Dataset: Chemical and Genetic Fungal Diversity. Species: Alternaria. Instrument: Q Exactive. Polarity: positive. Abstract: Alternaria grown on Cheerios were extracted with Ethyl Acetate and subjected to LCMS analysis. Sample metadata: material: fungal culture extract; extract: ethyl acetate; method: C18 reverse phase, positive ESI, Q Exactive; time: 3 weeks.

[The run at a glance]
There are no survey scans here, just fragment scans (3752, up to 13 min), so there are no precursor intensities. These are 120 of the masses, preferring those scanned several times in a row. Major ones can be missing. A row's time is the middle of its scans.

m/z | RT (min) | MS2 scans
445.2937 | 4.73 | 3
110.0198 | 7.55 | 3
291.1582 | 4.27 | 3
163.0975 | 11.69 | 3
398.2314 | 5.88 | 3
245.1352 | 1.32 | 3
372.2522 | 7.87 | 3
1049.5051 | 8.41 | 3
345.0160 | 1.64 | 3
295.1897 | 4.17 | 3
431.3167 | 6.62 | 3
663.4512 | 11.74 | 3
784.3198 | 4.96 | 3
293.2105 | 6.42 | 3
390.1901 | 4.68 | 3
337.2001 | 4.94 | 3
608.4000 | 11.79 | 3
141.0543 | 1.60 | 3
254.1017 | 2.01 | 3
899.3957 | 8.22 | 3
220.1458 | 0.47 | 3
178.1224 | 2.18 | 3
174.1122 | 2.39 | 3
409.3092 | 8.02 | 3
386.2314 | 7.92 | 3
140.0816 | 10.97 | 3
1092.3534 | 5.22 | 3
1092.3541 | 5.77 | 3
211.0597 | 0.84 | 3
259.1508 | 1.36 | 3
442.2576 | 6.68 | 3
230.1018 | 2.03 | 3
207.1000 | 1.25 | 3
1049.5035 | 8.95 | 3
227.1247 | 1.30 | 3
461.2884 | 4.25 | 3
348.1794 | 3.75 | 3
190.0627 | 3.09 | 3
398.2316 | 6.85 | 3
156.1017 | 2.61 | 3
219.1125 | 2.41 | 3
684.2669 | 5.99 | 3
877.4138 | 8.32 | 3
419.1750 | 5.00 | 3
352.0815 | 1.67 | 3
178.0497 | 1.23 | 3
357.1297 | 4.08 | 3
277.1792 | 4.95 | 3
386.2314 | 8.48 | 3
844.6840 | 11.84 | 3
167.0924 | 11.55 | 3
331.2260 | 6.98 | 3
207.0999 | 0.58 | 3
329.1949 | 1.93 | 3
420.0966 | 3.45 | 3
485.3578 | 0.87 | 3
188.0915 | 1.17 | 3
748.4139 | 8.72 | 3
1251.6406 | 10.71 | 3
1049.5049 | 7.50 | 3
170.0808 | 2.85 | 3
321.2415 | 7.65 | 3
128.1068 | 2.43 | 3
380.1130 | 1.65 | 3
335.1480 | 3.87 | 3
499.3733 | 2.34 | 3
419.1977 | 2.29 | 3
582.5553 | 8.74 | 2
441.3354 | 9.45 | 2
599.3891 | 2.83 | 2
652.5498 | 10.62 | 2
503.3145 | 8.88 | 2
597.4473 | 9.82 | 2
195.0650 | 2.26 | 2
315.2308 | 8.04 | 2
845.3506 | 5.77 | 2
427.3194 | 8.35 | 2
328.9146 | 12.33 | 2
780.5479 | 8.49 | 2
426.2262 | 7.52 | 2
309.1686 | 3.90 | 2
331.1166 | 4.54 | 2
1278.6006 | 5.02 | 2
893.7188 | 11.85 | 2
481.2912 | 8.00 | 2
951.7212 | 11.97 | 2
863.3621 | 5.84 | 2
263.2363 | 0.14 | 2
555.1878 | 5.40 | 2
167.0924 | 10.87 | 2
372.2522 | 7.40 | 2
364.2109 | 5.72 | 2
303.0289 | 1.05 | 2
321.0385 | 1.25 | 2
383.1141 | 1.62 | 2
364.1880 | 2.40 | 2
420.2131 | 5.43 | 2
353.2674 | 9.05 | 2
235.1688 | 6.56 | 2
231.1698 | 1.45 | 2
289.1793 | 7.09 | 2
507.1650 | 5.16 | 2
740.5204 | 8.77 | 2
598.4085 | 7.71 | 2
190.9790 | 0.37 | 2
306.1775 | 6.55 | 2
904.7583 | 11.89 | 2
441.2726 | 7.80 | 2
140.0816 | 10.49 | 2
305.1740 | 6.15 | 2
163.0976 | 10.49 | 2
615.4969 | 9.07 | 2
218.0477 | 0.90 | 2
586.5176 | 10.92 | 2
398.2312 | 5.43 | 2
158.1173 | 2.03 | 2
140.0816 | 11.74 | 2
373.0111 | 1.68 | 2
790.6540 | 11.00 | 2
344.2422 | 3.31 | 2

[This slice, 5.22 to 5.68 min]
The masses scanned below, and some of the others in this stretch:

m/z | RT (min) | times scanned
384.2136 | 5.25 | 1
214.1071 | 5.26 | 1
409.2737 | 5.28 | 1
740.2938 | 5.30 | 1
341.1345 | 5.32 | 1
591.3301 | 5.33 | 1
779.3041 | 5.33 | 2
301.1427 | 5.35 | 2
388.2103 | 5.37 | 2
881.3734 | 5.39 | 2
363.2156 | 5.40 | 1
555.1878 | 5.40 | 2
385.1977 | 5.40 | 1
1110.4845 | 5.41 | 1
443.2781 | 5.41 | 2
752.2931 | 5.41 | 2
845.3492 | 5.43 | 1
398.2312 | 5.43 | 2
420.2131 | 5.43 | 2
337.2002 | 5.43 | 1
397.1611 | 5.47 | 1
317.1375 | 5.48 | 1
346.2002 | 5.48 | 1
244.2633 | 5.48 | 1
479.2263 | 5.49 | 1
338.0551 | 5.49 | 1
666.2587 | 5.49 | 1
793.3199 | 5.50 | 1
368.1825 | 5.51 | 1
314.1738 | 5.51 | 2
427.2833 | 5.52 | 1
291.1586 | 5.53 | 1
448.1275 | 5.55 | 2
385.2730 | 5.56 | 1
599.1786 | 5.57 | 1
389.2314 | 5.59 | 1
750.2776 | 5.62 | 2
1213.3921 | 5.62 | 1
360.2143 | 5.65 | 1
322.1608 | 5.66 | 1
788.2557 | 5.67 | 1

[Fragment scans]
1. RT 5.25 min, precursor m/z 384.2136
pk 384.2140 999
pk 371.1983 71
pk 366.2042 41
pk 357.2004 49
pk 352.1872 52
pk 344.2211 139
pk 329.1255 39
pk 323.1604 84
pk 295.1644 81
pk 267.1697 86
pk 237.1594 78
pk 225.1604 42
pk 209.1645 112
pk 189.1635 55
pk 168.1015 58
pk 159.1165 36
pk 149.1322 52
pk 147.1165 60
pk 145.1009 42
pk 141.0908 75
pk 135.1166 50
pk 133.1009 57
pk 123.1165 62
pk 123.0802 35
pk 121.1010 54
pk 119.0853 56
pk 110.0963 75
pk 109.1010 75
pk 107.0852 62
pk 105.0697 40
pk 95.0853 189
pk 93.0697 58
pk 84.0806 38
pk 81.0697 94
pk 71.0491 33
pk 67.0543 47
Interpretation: Ion formula probably C18H35KNO5+. This ion alone may not settle the call. Confidence 0.50.
Assigned peaks: 67.0543 C5H7+ | 71.0491 C4H7O+ | 81.0697 C6H9+ | 84.0806 C5H10N+ | 93.0697 C7H9+ | 95.0853 C7H11+ | 105.0697 C8H9+ | 107.0852 C8H11+ | 109.1010 C8H13+ | 110.0963 C7H12N+ | 119.0853 C9H11+ | 121.1010 C9H13+ | 123.0802 C8H11O+ | 123.1165 C9H15+ | 133.1009 C10H13+ | 135.1166 C10H15+ | 141.0908 C8H13O2+ | 145.1009 C11H13+ | 147.1165 C11H15+ | 149.1322 C11H17+ | 159.1165 C12H15+ | 168.1015 C9H14NO2+ | 189.1635 C14H21+ | 225.1604 C12H26KO+ loss of C6H9NO4 | 323.1604 C16H28KO4+ loss of C2H7NO | 352.1872 C17H31KNO4+ loss of CH4O | 366.2042 C18H33KNO4+ loss of H2O | 384.2140 C18H35KNO5+ precursor

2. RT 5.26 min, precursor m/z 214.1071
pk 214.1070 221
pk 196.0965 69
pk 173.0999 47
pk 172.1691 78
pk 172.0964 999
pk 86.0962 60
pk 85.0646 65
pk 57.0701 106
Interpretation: Ion C10H16NO4+, likely [M+H]+ of C10H15NO4; structure open. Confidence 0.71.
Assigned peaks: 57.0701 C4H9+ loss of C6H7NO4 | 85.0646 C5H9O+ loss of C5H7NO3 | 86.0962 C5H12N+ loss of C5H4O4 | 172.0964 C8H14NO3+ loss of C2H2O | 196.0965 C10H14NO3+ loss of H2O | 214.1070 C10H16NO4+ precursor

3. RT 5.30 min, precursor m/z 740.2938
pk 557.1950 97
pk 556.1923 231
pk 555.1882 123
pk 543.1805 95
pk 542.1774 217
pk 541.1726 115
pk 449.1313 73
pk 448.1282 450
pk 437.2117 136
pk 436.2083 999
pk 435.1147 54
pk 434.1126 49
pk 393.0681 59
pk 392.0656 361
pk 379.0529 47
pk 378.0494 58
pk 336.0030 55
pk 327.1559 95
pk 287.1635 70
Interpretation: Ion formula probably C44H42N3O8+. This ion alone may not settle the call.

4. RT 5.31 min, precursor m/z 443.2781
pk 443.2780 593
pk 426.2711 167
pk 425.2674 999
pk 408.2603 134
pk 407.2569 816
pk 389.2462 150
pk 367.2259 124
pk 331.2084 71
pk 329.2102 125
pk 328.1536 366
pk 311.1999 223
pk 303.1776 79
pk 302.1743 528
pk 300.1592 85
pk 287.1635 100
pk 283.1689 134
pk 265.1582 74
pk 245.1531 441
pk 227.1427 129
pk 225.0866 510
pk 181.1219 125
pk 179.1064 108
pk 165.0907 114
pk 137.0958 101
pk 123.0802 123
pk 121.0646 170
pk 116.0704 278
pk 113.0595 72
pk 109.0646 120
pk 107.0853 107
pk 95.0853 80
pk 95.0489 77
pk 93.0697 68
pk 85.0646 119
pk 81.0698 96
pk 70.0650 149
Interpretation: Precursor loses H2O to 425.2674, 2 H2O to 407.2569, 3 H2O to 389.2462. By mass alone: 165.0907 C10H13O2+, 137.0958 C9H13O+, 123.0802 C8H11O+, 121.0646 C8H9O+, 116.0704 C5H10NO2+, 113.0595 C6H9O2+, 109.0646 C7H9O+, 107.0853 C8H11+, 95.0853 C7H11+, 95.0489 C6H7O+, 93.0697 C7H9+, 85.0646 C5H9O+, 81.0698 C6H9+, 70.0650 C4H8N+.

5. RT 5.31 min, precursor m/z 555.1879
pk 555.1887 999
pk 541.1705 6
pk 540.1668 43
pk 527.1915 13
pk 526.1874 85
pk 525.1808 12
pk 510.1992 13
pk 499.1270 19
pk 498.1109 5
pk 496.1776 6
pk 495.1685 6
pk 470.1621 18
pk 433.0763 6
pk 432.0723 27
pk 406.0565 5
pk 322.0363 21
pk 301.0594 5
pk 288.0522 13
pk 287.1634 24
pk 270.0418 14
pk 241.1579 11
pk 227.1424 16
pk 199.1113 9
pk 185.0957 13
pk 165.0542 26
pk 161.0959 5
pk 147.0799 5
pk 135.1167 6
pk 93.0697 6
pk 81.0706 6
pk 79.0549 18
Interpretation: Precursor loses C4H8 to 499.1270. By mass alone: 135.1167 C10H15+, 93.0697 C7H9+.

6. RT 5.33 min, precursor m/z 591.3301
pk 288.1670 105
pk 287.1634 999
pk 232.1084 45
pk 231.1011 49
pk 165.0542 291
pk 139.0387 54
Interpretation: Level 4: C36H47O7+.
Assigned peaks: 139.0387 C7H7O3+ | 165.0542 C9H9O3+ | 231.1011 C14H15O3+ | 287.1634 C18H23O3+

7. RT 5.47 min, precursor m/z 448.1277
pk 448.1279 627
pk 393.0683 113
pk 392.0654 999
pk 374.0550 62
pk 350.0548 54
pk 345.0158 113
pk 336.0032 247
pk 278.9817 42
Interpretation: Likely metal adduct ion. Confidence 0.50.

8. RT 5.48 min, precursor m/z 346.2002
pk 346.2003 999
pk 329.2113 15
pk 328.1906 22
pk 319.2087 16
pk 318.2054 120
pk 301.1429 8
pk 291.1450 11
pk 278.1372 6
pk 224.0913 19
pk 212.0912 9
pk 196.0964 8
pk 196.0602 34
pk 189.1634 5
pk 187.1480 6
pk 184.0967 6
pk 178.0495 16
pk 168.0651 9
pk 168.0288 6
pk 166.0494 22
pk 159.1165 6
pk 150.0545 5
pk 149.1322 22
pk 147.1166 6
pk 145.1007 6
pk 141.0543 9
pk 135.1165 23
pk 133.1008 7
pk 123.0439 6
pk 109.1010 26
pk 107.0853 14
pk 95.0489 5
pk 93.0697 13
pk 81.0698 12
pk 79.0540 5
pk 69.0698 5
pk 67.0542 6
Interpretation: Composition C20H28NO4+; not identified further. Confidence 1.00.
Assigned peaks: 67.0542 C5H7+ | 69.0698 C5H9+ | 79.0540 C6H7+ | 81.0698 C6H9+ | 93.0697 C7H9+ | 95.0489 C6H7O+ | 107.0853 C8H11+ | 109.1010 C8H13+ | 123.0439 C7H7O2+ | 133.1008 C10H13+ | 135.1165 C10H15+ | 141.0543 C7H9O3+ | 145.1007 C11H13+ | 147.1166 C11H15+ loss of C9H13NO4 | 149.1322 C11H17+ loss of C9H11NO4 | 150.0545 C8H8NO2+ loss of C12H20O2 | 159.1165 C12H15+ loss of C8H13NO4 | 166.0494 C8H8NO3+ loss of C12H20O | 168.0288 C7H6NO4+ loss of C13H22 | 168.0651 C8H10NO3+ loss of C12H18O | 178.0495 C9H8NO3+ loss of C11H20O | 184.0967 C9H14NO3+ loss of C11H14O | 187.1480 C14H19+ loss of C6H9NO4 | 189.1634 C14H21+ loss of C6H7NO4 | 196.0602 C9H10NO4+ loss of C11H18 | 196.0964 C10H14NO3+ loss of C10H14O | 212.0912 C10H14NO4+ loss of C10H14 | 224.0913 C11H14NO4+ loss of C9H14 | 278.1372 C15H20NO4+ loss of C5H8 | 301.1429 C18H21O4+ loss of C2H7N | 318.2054 C19H28NO3+ loss of CO | 328.1906 C20H26NO3+ loss of H2O | 346.2003 C20H28NO4+ precursor

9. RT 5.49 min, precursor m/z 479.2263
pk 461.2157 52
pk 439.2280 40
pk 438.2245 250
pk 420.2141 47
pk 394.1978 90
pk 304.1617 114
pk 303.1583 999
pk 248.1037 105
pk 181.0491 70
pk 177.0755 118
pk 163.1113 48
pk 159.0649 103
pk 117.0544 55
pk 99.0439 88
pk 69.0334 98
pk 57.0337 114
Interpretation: Ion formula probably C25H35O9+. Confidence 0.89.
Assigned peaks: 57.0337 C3H5O+ | 69.0334 C4H5O+ | 99.0439 C5H7O2+ | 117.0544 C5H9O3+ | 159.0649 C7H11O4+ | 163.1113 C11H15O+ | 177.0755 C7H13O5+ | 181.0491 C9H9O4+ | 248.1037 C14H16O4+• | 303.1583 C18H23O4+ loss of C7H12O5 | 438.2245 C23H34O8+• | 461.2157 C25H33O8+ loss of H2O

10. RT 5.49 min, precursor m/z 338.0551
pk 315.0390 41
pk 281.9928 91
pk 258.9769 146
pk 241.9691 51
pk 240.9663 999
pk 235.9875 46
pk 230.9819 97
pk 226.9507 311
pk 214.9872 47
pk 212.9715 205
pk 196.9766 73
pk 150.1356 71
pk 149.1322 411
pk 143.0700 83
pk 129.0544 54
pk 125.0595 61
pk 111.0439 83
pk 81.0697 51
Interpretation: Likely inorganic or metal-containing ion. Confidence 0.80.

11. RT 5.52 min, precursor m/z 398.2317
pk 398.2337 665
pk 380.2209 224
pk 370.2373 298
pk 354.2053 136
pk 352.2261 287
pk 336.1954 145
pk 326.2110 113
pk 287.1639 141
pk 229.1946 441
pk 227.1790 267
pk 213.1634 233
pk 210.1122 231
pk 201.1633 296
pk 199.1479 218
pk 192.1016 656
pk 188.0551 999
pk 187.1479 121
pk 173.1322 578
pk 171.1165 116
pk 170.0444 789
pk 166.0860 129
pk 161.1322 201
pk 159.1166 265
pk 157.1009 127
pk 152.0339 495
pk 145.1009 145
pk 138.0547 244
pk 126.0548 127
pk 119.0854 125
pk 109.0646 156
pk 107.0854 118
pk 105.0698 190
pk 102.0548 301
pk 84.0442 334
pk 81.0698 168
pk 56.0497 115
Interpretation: Ion C24H32NO4+, likely [M+H]+ of C24H31NO4; structure open. Confidence 0.90. Class: Pyrrolines.
Chance of each structure for C24H31NO4 [M+H]+: Altercrasin E, CC=CC1C=C2C=CC3CC(C)CCC3C2(C)C(=O)C12C(=O)NC(C(C)O)C2=O, p=15% | CC=CC=CC1C=CC2CC(C)C=CC2C1(C)C(O)=C1C(=O)NC(C(C)O)C1=O (in silico), p=10% | other, p=75%
Assigned peaks: 56.0497 C3H6N+ | 81.0698 C6H9+ | 84.0442 C4H6NO+ | 102.0548 C4H8NO2+ | 105.0698 C8H9+ | 107.0854 C8H11+ | 109.0646 C7H9O+ | 119.0854 C9H11+ | 126.0548 C6H8NO2+ | 138.0547 C7H8NO2+ | 145.1009 C11H13+ | 152.0339 C7H6NO3+ | 157.1009 C12H13+ | 159.1166 C12H15+ | 161.1322 C12H17+ | 166.0860 C9H12NO2+ | 170.0444 C7H8NO4+ | 171.1165 C13H15+ | 173.1322 C13H17+ | 187.1479 C14H19+ | 192.1016 C11H14NO2+ | 199.1479 C15H19+ loss of C9H13NO4 | 201.1633 C15H21+ loss of C9H11NO4 | 210.1122 C11H16NO3+ loss of C13H16O | 213.1634 C16H21+ loss of C8H11NO4 | 227.1790 C17H23+ loss of C7H9NO4 | 229.1946 C17H25+ loss of C7H7NO4 | 287.1639 C18H23O3+ loss of C6H9NO | 326.2110 C21H28NO2+ loss of C3H4O2 | 336.1954 C22H26NO2+ loss of C2H6O2 | 352.2261 C23H30NO2+ loss of CH2O2 | 354.2053 C22H28NO3+ loss of C2H4O | 370.2373 C23H32NO3+ loss of CO | 380.2209 C24H30NO3+ loss of H2O | 398.2337 C24H32NO4+ precursor

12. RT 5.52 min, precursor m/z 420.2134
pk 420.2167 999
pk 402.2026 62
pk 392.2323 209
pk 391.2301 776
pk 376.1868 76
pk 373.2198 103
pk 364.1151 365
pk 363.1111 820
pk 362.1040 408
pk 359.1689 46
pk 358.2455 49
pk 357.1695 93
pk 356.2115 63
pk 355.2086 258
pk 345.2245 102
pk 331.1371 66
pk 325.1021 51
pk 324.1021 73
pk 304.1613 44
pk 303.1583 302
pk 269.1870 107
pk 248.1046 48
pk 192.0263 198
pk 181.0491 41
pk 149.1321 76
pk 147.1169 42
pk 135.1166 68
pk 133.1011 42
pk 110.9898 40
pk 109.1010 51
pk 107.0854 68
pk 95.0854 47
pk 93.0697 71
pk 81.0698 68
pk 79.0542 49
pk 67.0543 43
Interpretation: Appears at about the same time as scan 11, and the two masses fit one molecule, C24H31NO4, as [M+H]+ there and [M+Na]+ here. The ion is then C24H31NNaO4+.

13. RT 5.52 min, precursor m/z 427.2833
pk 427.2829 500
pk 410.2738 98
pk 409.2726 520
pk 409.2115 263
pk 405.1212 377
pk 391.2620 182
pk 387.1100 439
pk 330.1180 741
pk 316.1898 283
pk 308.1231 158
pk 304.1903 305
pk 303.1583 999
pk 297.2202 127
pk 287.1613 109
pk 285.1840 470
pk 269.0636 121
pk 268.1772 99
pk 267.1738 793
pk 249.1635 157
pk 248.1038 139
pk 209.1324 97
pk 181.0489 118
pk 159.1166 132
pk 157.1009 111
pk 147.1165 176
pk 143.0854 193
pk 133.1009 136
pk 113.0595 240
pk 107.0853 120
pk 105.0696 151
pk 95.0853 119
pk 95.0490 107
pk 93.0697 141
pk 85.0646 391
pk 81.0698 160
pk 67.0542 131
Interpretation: Ion formula probably C27H39O4+. Confidence 0.86.
Assigned peaks: 67.0542 C5H7+ | 81.0698 C6H9+ | 85.0646 C5H9O+ | 93.0697 C7H9+ | 95.0490 C6H7O+ | 95.0853 C7H11+ | 105.0696 C8H9+ | 107.0853 C8H11+ | 113.0595 C6H9O2+ | 133.1009 C10H13+ | 143.0854 C11H11+ | 147.1165 C11H15+ | 157.1009 C12H13+ | 159.1166 C12H15+ | 181.0489 C9H9O4+ | 209.1324 C16H17+ | 248.1038 C14H16O4+• | 249.1635 C19H21+ loss of C8H18O4 | 267.1738 C19H23O+ loss of C8H16O3 | 285.1840 C19H25O2+ loss of C8H14O2 | 297.2202 C21H29O+ loss of C6H10O3 | 303.1583 C18H23O4+ loss of C9H16 | 391.2620 C27H35O2+ loss of 2 H2O | 409.2726 C27H37O3+ loss of H2O | 427.2829 C27H39O4+ precursor

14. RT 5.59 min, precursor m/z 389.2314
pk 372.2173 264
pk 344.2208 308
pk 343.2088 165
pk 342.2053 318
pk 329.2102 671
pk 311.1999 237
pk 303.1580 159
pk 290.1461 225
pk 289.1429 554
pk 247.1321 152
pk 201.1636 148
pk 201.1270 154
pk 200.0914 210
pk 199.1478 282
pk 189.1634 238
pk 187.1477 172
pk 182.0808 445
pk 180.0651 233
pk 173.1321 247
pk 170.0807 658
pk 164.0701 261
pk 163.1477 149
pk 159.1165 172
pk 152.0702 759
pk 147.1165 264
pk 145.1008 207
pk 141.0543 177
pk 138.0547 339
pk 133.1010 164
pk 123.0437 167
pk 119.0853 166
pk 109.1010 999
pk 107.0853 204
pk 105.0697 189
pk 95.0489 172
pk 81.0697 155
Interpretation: Ion C23H33O5+, likely [M+H]+ of C23H32O5; structure open. Confidence 0.83. Class: Prenol lipids. This scan alone may not settle the call.
Chance of each structure for C23H32O5 [M+H]+: Tricycloalternarene b, CC(=O)OCC(C)=CCCC(C)C1=CCC2(C)OC3=C(CC12)C(=O)C(O)CC3, p=10% | CC(=O)OC(C)(C)C=CCC(C)C1=CCC2(C)OC3=C(CC12)C(=O)C(O)CC3 (in silico), p=4% | CC(=O)OCC(C)=CCCC(C)C1=CCC2(C)OC3=C(CC12)C(=O)CCC3O (in silico), p=3% | other, p=83%
Assigned peaks: 81.0697 C6H9+ | 95.0489 C6H7O+ | 105.0697 C8H9+ | 107.0853 C8H11+ | 109.1010 C8H13+ | 119.0853 C9H11+ | 123.0437 C7H7O2+ | 133.1010 C10H13+ | 141.0543 C7H9O3+ | 145.1008 C11H13+ | 147.1165 C11H15+ | 159.1165 C12H15+ | 163.1477 C12H19+ | 173.1321 C13H17+ | 187.1477 C14H19+ | 189.1634 C14H21+ | 199.1478 C15H19+ loss of C8H14O5 | 201.1270 C14H17O+ loss of C9H16O4 | 201.1636 C15H21+ loss of C8H12O5 | 247.1321 C15H19O3+ loss of C8H14O2 | 289.1429 C17H21O4+ loss of C6H12O | 303.1580 C18H23O4+ loss of C5H10O | 311.1999 C21H27O2+ loss of C2H6O3 | 329.2102 C21H29O3+ loss of C2H4O2

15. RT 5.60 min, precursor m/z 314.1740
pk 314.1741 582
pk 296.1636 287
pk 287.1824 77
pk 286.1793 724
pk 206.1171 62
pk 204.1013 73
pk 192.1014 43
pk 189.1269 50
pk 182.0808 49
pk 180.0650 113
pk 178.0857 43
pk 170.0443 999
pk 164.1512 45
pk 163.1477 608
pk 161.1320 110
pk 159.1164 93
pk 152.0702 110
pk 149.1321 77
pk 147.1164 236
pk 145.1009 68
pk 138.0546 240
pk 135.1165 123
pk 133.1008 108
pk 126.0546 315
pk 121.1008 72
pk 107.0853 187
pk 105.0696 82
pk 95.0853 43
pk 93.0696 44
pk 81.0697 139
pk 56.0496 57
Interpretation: Composition C19H24NO3+; not identified further. Confidence 0.95.
Assigned peaks: 56.0496 C3H6N+ | 81.0697 C6H9+ | 93.0696 C7H9+ | 95.0853 C7H11+ | 105.0696 C8H9+ | 107.0853 C8H11+ | 121.1008 C9H13+ loss of C10H11NO3 | 126.0546 C6H8NO2+ loss of C13H16O | 133.1008 C10H13+ loss of C9H11NO3 | 135.1165 C10H15+ loss of C9H9NO3 | 138.0546 C7H8NO2+ loss of C12H16O | 145.1009 C11H13+ loss of C8H11NO3 | 147.1164 C11H15+ loss of C8H9NO3 | 149.1321 C11H17+ loss of C8H7NO3 | 152.0702 C8H10NO2+ loss of C11H14O | 159.1164 C12H15+ loss of C7H9NO3 | 161.1320 C12H17+ loss of C7H7NO3 | 163.1477 C12H19+ loss of C7H5NO3 | 178.0857 C10H12NO2+ loss of C9H12O | 180.0650 C9H10NO3+ loss of C10H14 | 182.0808 C9H12NO3+ loss of C10H12 | 189.1269 C13H17O+ loss of C6H7NO2 | 192.1014 C11H14NO2+ loss of C8H10O | 204.1013 C12H14NO2+ loss of C7H10O | 206.1171 C12H16NO2+ loss of C7H8O | 286.1793 C18H24NO2+ loss of CO | 296.1636 C19H22NO2+ loss of H2O | 314.1741 C19H24NO3+ precursor

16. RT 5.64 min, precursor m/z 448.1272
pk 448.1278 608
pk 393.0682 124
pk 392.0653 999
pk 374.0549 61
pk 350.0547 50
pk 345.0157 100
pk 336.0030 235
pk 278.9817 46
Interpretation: Likely metal adduct ion. Confidence 0.50.

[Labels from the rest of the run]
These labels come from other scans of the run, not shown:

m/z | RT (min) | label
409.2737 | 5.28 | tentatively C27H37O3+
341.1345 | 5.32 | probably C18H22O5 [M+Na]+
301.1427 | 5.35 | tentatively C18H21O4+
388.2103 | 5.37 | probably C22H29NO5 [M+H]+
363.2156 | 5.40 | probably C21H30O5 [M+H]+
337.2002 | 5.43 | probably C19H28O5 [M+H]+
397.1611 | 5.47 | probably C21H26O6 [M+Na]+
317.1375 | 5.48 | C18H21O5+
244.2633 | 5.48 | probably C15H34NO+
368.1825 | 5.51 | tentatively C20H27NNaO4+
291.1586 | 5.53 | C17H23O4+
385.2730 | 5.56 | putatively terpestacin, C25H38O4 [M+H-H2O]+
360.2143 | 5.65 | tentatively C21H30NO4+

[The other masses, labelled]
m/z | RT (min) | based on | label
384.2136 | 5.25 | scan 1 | tentatively C18H35KNO5+
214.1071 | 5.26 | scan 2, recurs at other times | probably C10H15NO4 [M+H]+ (perhaps background, or a peak's tail)
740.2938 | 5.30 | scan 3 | tentatively C44H42N3O8+
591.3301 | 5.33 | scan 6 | C36H47O7+
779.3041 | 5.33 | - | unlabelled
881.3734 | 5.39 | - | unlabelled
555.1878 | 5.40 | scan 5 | unlabelled
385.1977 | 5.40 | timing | probably [M+Na]+ of the molecule that gives 363.2156 (C21H30O5)
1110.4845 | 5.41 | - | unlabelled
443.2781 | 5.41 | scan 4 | unlabelled
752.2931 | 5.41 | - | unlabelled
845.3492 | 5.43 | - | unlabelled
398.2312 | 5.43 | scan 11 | probably C24H31NO4 [M+H]+
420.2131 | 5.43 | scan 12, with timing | probably [M+Na]+ of the molecule that gives 398.2312 (C24H31NO4)
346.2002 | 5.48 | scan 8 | C20H28NO4+
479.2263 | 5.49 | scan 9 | tentatively C25H35O9+
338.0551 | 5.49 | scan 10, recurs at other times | probably an inorganic or metal-containing ion (perhaps background, or a peak's tail)
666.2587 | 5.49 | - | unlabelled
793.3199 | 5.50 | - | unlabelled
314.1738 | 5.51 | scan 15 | C19H24NO3+
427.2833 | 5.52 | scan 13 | tentatively C27H39O4+
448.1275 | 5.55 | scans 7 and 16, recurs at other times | probably a metal adduct ion (perhaps background, or a peak's tail)
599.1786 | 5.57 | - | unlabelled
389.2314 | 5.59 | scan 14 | probably C23H32O5 [M+H]+
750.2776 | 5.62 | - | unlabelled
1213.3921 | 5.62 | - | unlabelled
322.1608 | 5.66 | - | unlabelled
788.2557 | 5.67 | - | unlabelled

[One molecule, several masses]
- At 5.40 min, 2 masses probably come from one molecule, C21H30O5: 363.2156 [M+H]+ and 385.1977 [M+Na]+.
- At 5.43 min, 2 masses probably come from one molecule, C24H31NO4: 398.2312 [M+H]+ and 420.2131 [M+Na]+.